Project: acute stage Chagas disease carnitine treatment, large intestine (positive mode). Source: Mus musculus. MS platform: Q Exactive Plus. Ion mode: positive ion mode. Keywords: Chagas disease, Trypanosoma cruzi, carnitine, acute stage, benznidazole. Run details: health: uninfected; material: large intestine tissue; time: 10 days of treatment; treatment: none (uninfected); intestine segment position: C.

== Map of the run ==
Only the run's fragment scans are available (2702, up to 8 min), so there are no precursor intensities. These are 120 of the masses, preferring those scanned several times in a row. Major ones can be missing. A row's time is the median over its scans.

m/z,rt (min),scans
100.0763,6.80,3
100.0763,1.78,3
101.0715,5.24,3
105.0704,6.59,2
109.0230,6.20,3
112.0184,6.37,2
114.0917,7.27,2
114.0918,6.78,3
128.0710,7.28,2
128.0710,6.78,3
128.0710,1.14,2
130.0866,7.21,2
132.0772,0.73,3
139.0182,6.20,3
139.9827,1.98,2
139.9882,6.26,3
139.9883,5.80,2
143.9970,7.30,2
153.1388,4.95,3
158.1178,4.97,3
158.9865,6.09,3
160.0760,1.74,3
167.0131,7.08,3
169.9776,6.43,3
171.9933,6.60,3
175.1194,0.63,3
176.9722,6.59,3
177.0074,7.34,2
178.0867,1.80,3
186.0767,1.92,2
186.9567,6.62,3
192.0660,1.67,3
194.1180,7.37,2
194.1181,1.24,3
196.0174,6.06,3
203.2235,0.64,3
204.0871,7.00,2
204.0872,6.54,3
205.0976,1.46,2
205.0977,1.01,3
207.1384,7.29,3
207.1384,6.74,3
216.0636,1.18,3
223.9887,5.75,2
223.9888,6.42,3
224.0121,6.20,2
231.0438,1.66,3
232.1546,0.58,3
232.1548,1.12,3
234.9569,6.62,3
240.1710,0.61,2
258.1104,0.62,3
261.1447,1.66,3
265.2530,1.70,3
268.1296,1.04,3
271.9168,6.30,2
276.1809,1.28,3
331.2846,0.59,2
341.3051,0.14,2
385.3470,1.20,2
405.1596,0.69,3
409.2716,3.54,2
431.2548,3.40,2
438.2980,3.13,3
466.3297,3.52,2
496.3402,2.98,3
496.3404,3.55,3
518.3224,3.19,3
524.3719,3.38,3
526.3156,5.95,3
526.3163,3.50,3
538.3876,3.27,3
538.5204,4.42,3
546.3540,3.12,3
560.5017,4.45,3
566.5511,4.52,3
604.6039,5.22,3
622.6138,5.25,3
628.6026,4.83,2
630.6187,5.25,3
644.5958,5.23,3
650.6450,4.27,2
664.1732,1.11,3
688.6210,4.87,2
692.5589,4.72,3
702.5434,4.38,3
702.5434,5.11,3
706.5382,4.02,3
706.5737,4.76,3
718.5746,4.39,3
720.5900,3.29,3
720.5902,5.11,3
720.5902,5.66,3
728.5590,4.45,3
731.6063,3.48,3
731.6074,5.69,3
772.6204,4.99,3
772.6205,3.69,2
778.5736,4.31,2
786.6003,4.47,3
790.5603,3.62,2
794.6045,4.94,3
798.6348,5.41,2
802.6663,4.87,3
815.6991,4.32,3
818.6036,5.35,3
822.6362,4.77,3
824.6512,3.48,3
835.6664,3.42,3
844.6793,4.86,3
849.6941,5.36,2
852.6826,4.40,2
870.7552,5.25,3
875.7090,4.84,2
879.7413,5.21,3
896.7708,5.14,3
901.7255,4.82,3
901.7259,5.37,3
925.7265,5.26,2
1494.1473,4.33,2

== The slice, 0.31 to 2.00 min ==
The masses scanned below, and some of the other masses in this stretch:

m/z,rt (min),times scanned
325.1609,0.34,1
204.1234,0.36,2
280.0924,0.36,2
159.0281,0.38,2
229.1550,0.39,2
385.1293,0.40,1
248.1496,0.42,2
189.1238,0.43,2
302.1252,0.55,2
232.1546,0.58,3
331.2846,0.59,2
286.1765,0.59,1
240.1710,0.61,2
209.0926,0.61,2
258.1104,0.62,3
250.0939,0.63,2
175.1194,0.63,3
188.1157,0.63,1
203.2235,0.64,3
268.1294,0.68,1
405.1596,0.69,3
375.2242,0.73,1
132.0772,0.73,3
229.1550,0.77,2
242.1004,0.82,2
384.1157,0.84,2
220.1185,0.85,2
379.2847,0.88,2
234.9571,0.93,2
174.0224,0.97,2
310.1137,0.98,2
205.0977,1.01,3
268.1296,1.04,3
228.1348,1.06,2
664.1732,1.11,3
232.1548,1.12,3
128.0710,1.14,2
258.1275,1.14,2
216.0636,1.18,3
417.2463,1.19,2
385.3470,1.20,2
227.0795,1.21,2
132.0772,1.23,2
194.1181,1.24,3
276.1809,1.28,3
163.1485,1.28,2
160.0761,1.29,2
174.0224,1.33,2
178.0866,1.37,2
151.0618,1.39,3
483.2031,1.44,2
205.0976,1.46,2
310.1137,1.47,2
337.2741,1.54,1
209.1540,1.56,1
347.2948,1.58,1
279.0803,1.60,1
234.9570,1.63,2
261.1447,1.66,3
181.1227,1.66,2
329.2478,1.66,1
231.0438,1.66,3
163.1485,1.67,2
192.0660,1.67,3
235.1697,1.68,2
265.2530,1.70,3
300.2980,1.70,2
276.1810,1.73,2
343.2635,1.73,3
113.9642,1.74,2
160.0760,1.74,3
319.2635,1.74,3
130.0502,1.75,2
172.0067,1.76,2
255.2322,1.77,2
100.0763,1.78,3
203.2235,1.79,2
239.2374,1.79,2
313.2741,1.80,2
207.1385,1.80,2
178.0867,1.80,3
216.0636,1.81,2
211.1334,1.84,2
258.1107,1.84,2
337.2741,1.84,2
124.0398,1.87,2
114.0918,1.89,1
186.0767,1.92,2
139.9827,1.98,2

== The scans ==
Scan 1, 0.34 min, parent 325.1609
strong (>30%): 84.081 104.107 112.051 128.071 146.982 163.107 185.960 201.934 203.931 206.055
Neutral losses: C6H10O5 to 163.107. Small ions: 163.107 C6H15N2O3+, 112.051 C4H6N3O+, 104.107 C5H14NO+, 84.081 C5H10N+. Possible markers: 104.107 (choline), 84.081 (lysine or pipecolate immonium).

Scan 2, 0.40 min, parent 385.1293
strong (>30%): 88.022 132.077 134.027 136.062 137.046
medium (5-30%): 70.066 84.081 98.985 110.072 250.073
Likely S-adenosylhomocysteine, Nc1ncnc2c1ncn2C1OC(CSCCC(N)C(=O)O)C(O)C1O (C14H20N6O5S, [M+H]+). Estimated probability 0.80. Class: 5'-deoxyribonucleosides.
Structure candidates for C14H20N6O5S [M+H]+, most likely first:
S-adenosylhomocysteine, Nc1ncnc2c1ncn2C1OC(CSCCC(N)C(=O)O)C(O)C1O (80%)
Nc1ccnc2c1nnn2C1OC(CSCCC(N)C(=O)O)C(O)C1O (10%)
not listed (10%)
Peak formulas, by exact mass:
70.066 C4H8N+
84.081 C5H10N+
88.022 C3H6NS+
110.072 C5H8N3+
132.077 C4H10N3O2+
134.027 C4H8NO2S+ (*SCCC(N)C(=O)O)
136.062 C5H6N5+ protonated adenine
137.046 C5H5N4O+

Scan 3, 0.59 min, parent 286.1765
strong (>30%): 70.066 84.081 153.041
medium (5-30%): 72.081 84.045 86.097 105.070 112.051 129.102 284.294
Likely formula C13H23N3O4 ([M+H]+, ion C13H24N3O4+). Estimated probability 0.94.
Peak formulas, by exact mass:
70.066 C4H8N+
72.081 C4H10N+
84.045 C4H6NO+
84.081 C5H10N+
86.097 C5H12N+
105.070 C8H9+
112.051 C4H6N3O+
129.102 C6H13N2O+

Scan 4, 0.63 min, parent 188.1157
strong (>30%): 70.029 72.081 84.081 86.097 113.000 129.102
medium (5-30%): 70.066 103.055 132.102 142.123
Small ions: 86.097 C5H12N+, 84.081 C5H10N+, 72.081 C4H10N+, 70.066 C4H8N+. Possible markers: 86.097 (leucine or isoleucine immonium), 84.081 (lysine or pipecolate immonium), 70.066 (proline immonium).

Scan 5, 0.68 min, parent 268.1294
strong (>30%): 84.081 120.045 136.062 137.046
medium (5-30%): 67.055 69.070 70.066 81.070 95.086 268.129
Best ion formula, uncertain: C12H18N3O4+. This spectrum alone may not be enough to confirm it. Estimated probability 0.54.
Peak formulas, by exact mass:
67.055 C5H7+
69.070 C5H9+
70.066 C4H8N+
81.070 C6H9+
84.081 C5H10N+
95.086 C7H11+
120.045 C7H6NO+
136.062 C4H10NO4+
268.129 precursor

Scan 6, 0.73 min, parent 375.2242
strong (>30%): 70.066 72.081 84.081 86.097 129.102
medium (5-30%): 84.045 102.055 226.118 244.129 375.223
Tentatively Asp-Lys-Leu, CC(C)CC(NC(=O)C(CCCCN)NC(=O)C(N)CC(=O)O)C(=O)O or a related isomer (C16H30N4O6, [M+H]+). Estimated probability 0.52. Class: Polypeptides.
Structure candidates for C16H30N4O6 [M+H]+, most likely first:
Asp-Lys-Leu, CC(C)CC(NC(=O)C(CCCCN)NC(=O)C(N)CC(=O)O)C(=O)O (9%)
Asp-Lys-Ile, CCC(C)C(NC(=O)C(CCCCN)NC(=O)C(N)CC(=O)O)C(=O)O (5%)
not listed (86%)
Peak formulas, by exact mass:
70.066 C4H8N+
72.081 C4H10N+
84.045 C4H6NO+
84.081 C5H10N+
86.097 C5H12N+
102.055 C4H8NO2+
129.102 C6H13N2O+
226.118 C10H16N3O3+
244.129 C10H18N3O4+
375.223 precursor

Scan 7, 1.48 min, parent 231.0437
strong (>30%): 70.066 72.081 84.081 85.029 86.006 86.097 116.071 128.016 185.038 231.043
Neutral losses: CH2O2 to 185.038. Small ions: 116.071 C5H10NO2+, 85.029 C4H5O2+, 84.081 C5H10N+, 72.081 C4H10N+, 70.066 C4H8N+. Possible markers: 84.081 (lysine or pipecolate immonium), 70.066 (proline immonium).

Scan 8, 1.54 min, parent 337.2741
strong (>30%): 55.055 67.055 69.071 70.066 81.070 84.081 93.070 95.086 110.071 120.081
Small ions: 120.081 C8H10N+, 110.071 C5H8N3+, 95.086 C7H11+, 93.070 C7H9+, 84.081 C5H10N+, 81.070 C6H9+, 70.066 C4H8N+, 69.071 C5H9+, 67.055 C5H7+, 55.055 C4H7+. Possible markers: 120.081 (phenylalanine immonium), 110.071 (histidine immonium), 84.081 (lysine or pipecolate immonium).

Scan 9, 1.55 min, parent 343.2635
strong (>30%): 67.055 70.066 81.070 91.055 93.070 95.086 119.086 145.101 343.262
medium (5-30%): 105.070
Small ions: 145.101 C11H13+, 119.086 C9H11+, 105.070 C8H9+, 95.086 C7H11+, 93.070 C7H9+, 91.055 C7H7+, 81.070 C6H9+, 70.066 C4H8N+, 67.055 C5H7+. Possible markers: 91.055 (benzyl or tropylium), 70.066 (proline immonium).

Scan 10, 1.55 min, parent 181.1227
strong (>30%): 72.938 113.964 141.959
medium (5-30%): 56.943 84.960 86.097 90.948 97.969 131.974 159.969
Best ion formula, uncertain: C11H17O2+. This spectrum alone may not be enough to confirm it. Some main peaks are unassigned, so the spectrum may be mixed.

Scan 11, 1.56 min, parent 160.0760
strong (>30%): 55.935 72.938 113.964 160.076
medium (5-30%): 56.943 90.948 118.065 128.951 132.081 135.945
Best ion formula, uncertain: C10H10NO+. Another ion of the same compound would help confirm this. Some main peaks are unassigned, so the spectrum may be mixed.

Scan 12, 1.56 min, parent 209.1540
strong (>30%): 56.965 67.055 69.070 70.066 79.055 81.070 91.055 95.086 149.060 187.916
Small ions: 95.086 C7H11+, 91.055 C7H7+, 81.070 C6H9+, 79.055 C6H7+, 69.070 C5H9+, 67.055 C5H7+. Possible markers: 91.055 (benzyl or tropylium).

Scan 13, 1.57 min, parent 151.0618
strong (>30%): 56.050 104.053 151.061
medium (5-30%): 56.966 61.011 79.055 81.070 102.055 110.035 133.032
Ion formula C6H7N4O+; adduct and structure open.

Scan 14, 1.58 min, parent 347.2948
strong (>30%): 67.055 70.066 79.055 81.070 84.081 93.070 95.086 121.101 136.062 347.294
Small ions: 121.101 C9H13+, 95.086 C7H11+, 93.070 C7H9+, 84.081 C5H10N+, 81.070 C6H9+, 79.055 C6H7+, 70.066 C4H8N+, 67.055 C5H7+. Possible markers: 84.081 (lysine or pipecolate immonium), 70.066 (proline immonium).

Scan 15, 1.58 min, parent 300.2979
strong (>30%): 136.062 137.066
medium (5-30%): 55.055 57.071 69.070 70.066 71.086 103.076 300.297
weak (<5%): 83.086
Best ion formula, uncertain: C19H39O2+. What was isolated is the M+1 isotope of that ion.

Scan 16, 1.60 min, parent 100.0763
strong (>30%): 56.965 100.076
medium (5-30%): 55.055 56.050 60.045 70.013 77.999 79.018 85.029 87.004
Likely formula C5H9NO ([M+H]+, ion C5H10NO+).

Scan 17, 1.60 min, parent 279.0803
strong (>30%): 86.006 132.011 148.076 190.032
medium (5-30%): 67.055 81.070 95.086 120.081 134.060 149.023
Likely O=C(O)C1CSC(Cc2c[nH]c3ccc(O)cc23)N1 (C13H14N2O3S, [M+H]+). Estimated probability 0.70. Class: Carboxylic acids and derivatives.
Structure candidates for C13H14N2O3S [M+H]+, most likely first:
O=C(O)C1CSC(Cc2c[nH]c3ccc(O)cc23)N1 (70%)
not listed (30%)
Peak formulas, by exact mass:
67.055 C5H7+
81.070 C6H9+
86.006 C3H4NS+
95.086 C7H11+
120.081 C8H10N+
132.011 C4H6NO2S+ (*C1NC(C(=O)O)CS1)
134.060 C8H8NO+ (*c1c[nH]c2ccc(O)cc12)
148.076 C9H10NO+ (*Cc1c[nH]c2ccc(O)cc12)
149.023 C8H5O3+
190.032 C10H8NOS+ loss of C3H7NO2

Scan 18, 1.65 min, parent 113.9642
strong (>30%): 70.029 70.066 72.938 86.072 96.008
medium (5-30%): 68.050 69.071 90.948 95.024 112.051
No confident match or formula.

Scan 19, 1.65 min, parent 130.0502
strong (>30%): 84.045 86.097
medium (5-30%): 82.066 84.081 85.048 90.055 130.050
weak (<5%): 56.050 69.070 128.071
Likely Pyroglutamic acid, O=C1CCC(C(=O)O)N1 or a close isomer (C5H7NO3, [M+H]+). Estimated probability 0.78. Class: Carboxylic acids and derivatives.
Structure candidates for C5H7NO3 [M+H]+, most likely first:
Pyroglutamic acid, O=C1CCC(C(=O)O)N1 (39%)
4-hydroxy-2,3-dihydro-1H-pyrrole-2-carboxylic acid, O=C(O)C1CC(O)=CN1 (3%)
not listed (58%)
Peak formulas, by exact mass:
84.045 C4H6NO+ loss of CH2O2
130.050 precursor

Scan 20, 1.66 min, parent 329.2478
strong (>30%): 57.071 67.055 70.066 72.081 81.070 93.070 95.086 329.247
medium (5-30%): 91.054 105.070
Small ions: 105.070 C8H9+, 95.086 C7H11+, 93.070 C7H9+, 91.054 C7H7+, 81.070 C6H9+, 72.081 C4H10N+, 70.066 C4H8N+, 67.055 C5H7+, 57.071 C4H9+. Possible markers: 91.054 (benzyl or tropylium), 70.066 (proline immonium).

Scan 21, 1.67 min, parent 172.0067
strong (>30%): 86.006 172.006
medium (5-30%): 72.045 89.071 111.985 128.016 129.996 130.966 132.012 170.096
Best ion formula, uncertain: C6H6NO3S+. This spectrum alone may not be enough to confirm it.

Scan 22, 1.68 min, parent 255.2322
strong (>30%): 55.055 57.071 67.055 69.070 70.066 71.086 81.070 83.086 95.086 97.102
Small ions: 97.102 C7H13+, 95.086 C7H11+, 83.086 C6H11+, 81.070 C6H9+, 71.086 C5H11+, 69.070 C5H9+, 67.055 C5H7+, 57.071 C4H9+, 55.055 C4H7+.

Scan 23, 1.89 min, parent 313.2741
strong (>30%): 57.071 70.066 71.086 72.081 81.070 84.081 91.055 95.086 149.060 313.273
Small ions: 95.086 C7H11+, 91.055 C7H7+, 84.081 C5H10N+, 81.070 C6H9+, 72.081 C4H10N+, 71.086 C5H11+, 70.066 C4H8N+, 57.071 C4H9+. Possible markers: 91.055 (benzyl or tropylium), 84.081 (lysine or pipecolate immonium), 70.066 (proline immonium).

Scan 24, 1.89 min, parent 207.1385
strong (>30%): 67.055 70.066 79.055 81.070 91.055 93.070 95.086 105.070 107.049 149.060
Small ions: 107.049 C7H7O+, 105.070 C8H9+, 95.086 C7H11+, 93.070 C7H9+, 91.055 C7H7+, 81.070 C6H9+, 79.055 C6H7+, 70.066 C4H8N+, 67.055 C5H7+. Possible markers: 91.055 (benzyl or tropylium), 70.066 (proline immonium).

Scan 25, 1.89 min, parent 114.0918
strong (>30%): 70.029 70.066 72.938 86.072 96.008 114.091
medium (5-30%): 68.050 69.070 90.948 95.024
Likely formula C6H11NO ([M+H]+, ion C6H12NO+). Estimated probability 0.87.
Structure candidates, most likely first:
Aminocaproic acid, NCCCCCC(=O)O as [M+H-H2O]+ (7%)
2,4,5-trimethyl-2,5-dihydro-1,3-oxazole, CC1=NC(C)OC1C as [M+H]+ (4%)
2-[[(1E)-buta-1,3-dienyl]amino]ethanol, C=CC=CNCCO as [M+H]+ (3%)
not listed (86%)
Peak formulas, by exact mass:
68.050 C4H6N+ loss of C2H6O
69.070 C5H9+ loss of CH3NO
70.029 C3H4NO+ loss of C3H8
70.066 C4H8N+ loss of C2H4O
114.091 precursor

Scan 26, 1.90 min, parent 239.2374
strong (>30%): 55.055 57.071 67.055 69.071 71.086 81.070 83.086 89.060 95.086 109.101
Small ions: 109.101 C8H13+, 95.086 C7H11+, 83.086 C6H11+, 81.070 C6H9+, 71.086 C5H11+, 69.071 C5H9+, 67.055 C5H7+, 57.071 C4H9+, 55.055 C4H7+.

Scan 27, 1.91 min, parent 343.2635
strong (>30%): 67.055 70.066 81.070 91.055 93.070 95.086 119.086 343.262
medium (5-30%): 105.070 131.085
Small ions: 131.085 C10H11+, 119.086 C9H11+, 105.070 C8H9+, 95.086 C7H11+, 93.070 C7H9+, 91.055 C7H7+, 81.070 C6H9+, 70.066 C4H8N+, 67.055 C5H7+. Possible markers: 91.055 (benzyl or tropylium), 70.066 (proline immonium).

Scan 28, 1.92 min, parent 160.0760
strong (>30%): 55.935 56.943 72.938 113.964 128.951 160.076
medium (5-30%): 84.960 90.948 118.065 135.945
Ion formula C10H10NO+; adduct and structure open. Another ion of the same compound would help confirm this. Some main peaks are unassigned, so the spectrum may be mixed.

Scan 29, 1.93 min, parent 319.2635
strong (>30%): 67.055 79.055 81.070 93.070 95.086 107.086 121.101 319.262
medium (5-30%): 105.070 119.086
Small ions: 121.101 C9H13+, 119.086 C9H11+, 107.086 C8H11+, 105.070 C8H9+, 95.086 C7H11+, 93.070 C7H9+, 81.070 C6H9+, 79.055 C6H7+, 67.055 C5H7+.

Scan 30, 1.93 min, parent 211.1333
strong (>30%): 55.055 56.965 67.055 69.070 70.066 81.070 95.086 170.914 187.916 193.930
Small ions: 95.086 C7H11+, 81.070 C6H9+, 69.070 C5H9+, 67.055 C5H7+, 55.055 C4H7+.

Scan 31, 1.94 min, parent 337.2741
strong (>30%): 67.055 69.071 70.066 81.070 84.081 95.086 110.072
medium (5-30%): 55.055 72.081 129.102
Small ions: 110.072 C5H8N3+, 95.086 C7H11+, 84.081 C5H10N+, 81.070 C6H9+, 72.081 C4H10N+, 70.066 C4H8N+, 69.071 C5H9+, 67.055 C5H7+, 55.055 C4H7+. Possible markers: 110.072 (histidine immonium), 84.081 (lysine or pipecolate immonium), 70.066 (proline immonium).

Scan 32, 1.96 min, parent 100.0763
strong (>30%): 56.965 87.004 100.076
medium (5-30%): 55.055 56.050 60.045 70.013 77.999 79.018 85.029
Likely formula C5H9NO ([M+H]+, ion C5H10NO+).

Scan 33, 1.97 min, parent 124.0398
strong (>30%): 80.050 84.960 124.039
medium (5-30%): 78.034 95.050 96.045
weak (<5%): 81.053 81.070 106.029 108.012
Likely nicotinic acid, O=C(O)c1cccnc1 or a close isomer (C6H5NO2, [M+H]+). Estimated probability 0.72. Class: Pyridines and derivatives.
Structure candidates for C6H5NO2 [M+H]+, most likely first:
nicotinic acid, O=C(O)c1cccnc1 (46%)
not listed (54%)
Peak formulas, by exact mass:
78.034 C5H4N+ loss of CH2O2
80.050 C5H6N+ loss of CO2
96.045 C5H6NO+ loss of CO
106.029 C6H4NO+ loss of H2O
124.039 precursor

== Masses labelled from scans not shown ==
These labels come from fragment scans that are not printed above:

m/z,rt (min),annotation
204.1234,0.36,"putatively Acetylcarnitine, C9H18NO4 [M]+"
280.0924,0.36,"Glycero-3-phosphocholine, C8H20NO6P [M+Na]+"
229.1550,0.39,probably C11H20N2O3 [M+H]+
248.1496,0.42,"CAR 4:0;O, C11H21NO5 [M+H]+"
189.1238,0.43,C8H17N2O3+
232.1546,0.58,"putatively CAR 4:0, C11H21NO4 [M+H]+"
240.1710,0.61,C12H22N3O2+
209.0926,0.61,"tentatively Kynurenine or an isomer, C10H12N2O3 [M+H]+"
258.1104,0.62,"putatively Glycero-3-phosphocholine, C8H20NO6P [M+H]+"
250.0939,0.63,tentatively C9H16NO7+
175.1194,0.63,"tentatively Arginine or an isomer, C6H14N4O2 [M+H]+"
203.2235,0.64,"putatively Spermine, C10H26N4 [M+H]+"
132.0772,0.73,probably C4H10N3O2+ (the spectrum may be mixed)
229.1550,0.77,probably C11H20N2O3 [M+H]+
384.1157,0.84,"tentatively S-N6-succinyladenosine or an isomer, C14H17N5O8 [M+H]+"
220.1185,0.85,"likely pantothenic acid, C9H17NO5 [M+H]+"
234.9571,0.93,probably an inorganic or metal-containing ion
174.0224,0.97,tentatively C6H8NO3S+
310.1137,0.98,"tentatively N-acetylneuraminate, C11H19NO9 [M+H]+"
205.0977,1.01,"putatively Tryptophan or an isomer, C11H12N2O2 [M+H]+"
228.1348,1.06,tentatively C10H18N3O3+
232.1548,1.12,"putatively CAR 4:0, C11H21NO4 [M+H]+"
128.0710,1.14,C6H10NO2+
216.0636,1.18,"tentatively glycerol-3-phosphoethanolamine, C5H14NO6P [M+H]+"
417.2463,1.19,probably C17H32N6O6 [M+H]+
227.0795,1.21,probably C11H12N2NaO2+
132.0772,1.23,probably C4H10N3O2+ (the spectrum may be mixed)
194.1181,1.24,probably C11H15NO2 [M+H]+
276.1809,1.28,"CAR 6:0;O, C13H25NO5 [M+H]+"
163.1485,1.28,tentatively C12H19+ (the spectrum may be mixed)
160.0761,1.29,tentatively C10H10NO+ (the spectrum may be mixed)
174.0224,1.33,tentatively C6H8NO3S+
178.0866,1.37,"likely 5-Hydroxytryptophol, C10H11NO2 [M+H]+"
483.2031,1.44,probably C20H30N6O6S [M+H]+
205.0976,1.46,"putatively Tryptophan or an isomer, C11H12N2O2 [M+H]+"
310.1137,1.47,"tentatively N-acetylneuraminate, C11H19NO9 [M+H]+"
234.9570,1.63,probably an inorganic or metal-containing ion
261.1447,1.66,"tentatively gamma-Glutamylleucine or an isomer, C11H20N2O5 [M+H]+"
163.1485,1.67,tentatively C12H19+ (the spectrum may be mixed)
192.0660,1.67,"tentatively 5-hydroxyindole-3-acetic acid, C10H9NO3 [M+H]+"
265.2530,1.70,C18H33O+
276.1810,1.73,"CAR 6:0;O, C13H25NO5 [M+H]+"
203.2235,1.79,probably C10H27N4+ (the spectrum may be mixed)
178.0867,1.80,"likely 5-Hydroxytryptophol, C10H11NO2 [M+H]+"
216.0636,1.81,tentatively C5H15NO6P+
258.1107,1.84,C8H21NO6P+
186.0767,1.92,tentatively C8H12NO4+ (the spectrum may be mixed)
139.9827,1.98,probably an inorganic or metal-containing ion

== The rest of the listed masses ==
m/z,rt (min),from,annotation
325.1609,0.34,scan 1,unlabelled
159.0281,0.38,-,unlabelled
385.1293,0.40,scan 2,"likely S-adenosylhomocysteine, C14H20N6O5S [M+H]+"
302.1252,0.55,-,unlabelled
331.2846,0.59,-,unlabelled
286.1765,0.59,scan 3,probably C13H23N3O4 [M+H]+
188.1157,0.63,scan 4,unlabelled
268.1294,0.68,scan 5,tentatively C12H18N3O4+
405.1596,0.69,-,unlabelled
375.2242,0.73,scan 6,"tentatively Asp-Lys-Leu or an isomer, C16H30N4O6 [M+H]+"
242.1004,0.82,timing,probably [M+Na]+ of the molecule that gives 220.1185 (likely pantothenic acid)
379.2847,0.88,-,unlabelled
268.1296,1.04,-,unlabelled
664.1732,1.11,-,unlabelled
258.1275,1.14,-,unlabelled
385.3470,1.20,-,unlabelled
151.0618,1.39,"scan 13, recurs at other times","probably C6H7N4O+ (perhaps background, or a peak's tail)"
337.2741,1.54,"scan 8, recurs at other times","unlabelled (perhaps background, or a peak's tail)"
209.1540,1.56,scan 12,unlabelled
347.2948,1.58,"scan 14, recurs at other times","unlabelled (perhaps background, or a peak's tail)"
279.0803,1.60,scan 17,"likely O=C(O)C1CSC(Cc2c[nH]c3ccc(O)cc23)N1, C13H14N2O3S [M+H]+"
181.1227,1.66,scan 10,tentatively C11H17O2+ (the spectrum may be mixed)
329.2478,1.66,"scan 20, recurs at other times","unlabelled (perhaps background, or a peak's tail)"
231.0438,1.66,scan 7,unlabelled
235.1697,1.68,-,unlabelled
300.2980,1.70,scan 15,perhaps an isotope peak of C19H39O2+
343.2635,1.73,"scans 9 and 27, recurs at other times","unlabelled (perhaps background, or a peak's tail)"
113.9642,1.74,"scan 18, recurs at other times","unlabelled (perhaps background, or a peak's tail)"
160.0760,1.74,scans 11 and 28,tentatively C10H10NO+ (the spectrum may be mixed)
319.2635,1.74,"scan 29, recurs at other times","unlabelled (perhaps background, or a peak's tail)"
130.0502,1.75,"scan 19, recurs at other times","likely Pyroglutamic acid or an isomer, C5H7NO3 [M+H]+ (perhaps background, or a peak's tail)"
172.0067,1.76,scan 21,tentatively C6H6NO3S+
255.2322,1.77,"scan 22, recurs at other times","unlabelled (perhaps background, or a peak's tail)"
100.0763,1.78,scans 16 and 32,probably C5H9NO [M+H]+
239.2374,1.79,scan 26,unlabelled
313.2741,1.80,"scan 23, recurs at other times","unlabelled (perhaps background, or a peak's tail)"
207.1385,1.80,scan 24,unlabelled
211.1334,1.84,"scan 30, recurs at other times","unlabelled (perhaps background, or a peak's tail)"
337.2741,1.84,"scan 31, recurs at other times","unlabelled (perhaps background, or a peak's tail)"
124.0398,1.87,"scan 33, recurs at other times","likely nicotinic acid or an isomer, C6H5NO2 [M+H]+ (perhaps background, or a peak's tail)"
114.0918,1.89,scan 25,probably C6H11NO [M+H]+

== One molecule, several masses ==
- At 0.85 min, 2 masses probably come from one molecule, likely pantothenic acid (C9H17NO5): 220.1185 [M+H]+ and 242.1004 [M+Na]+.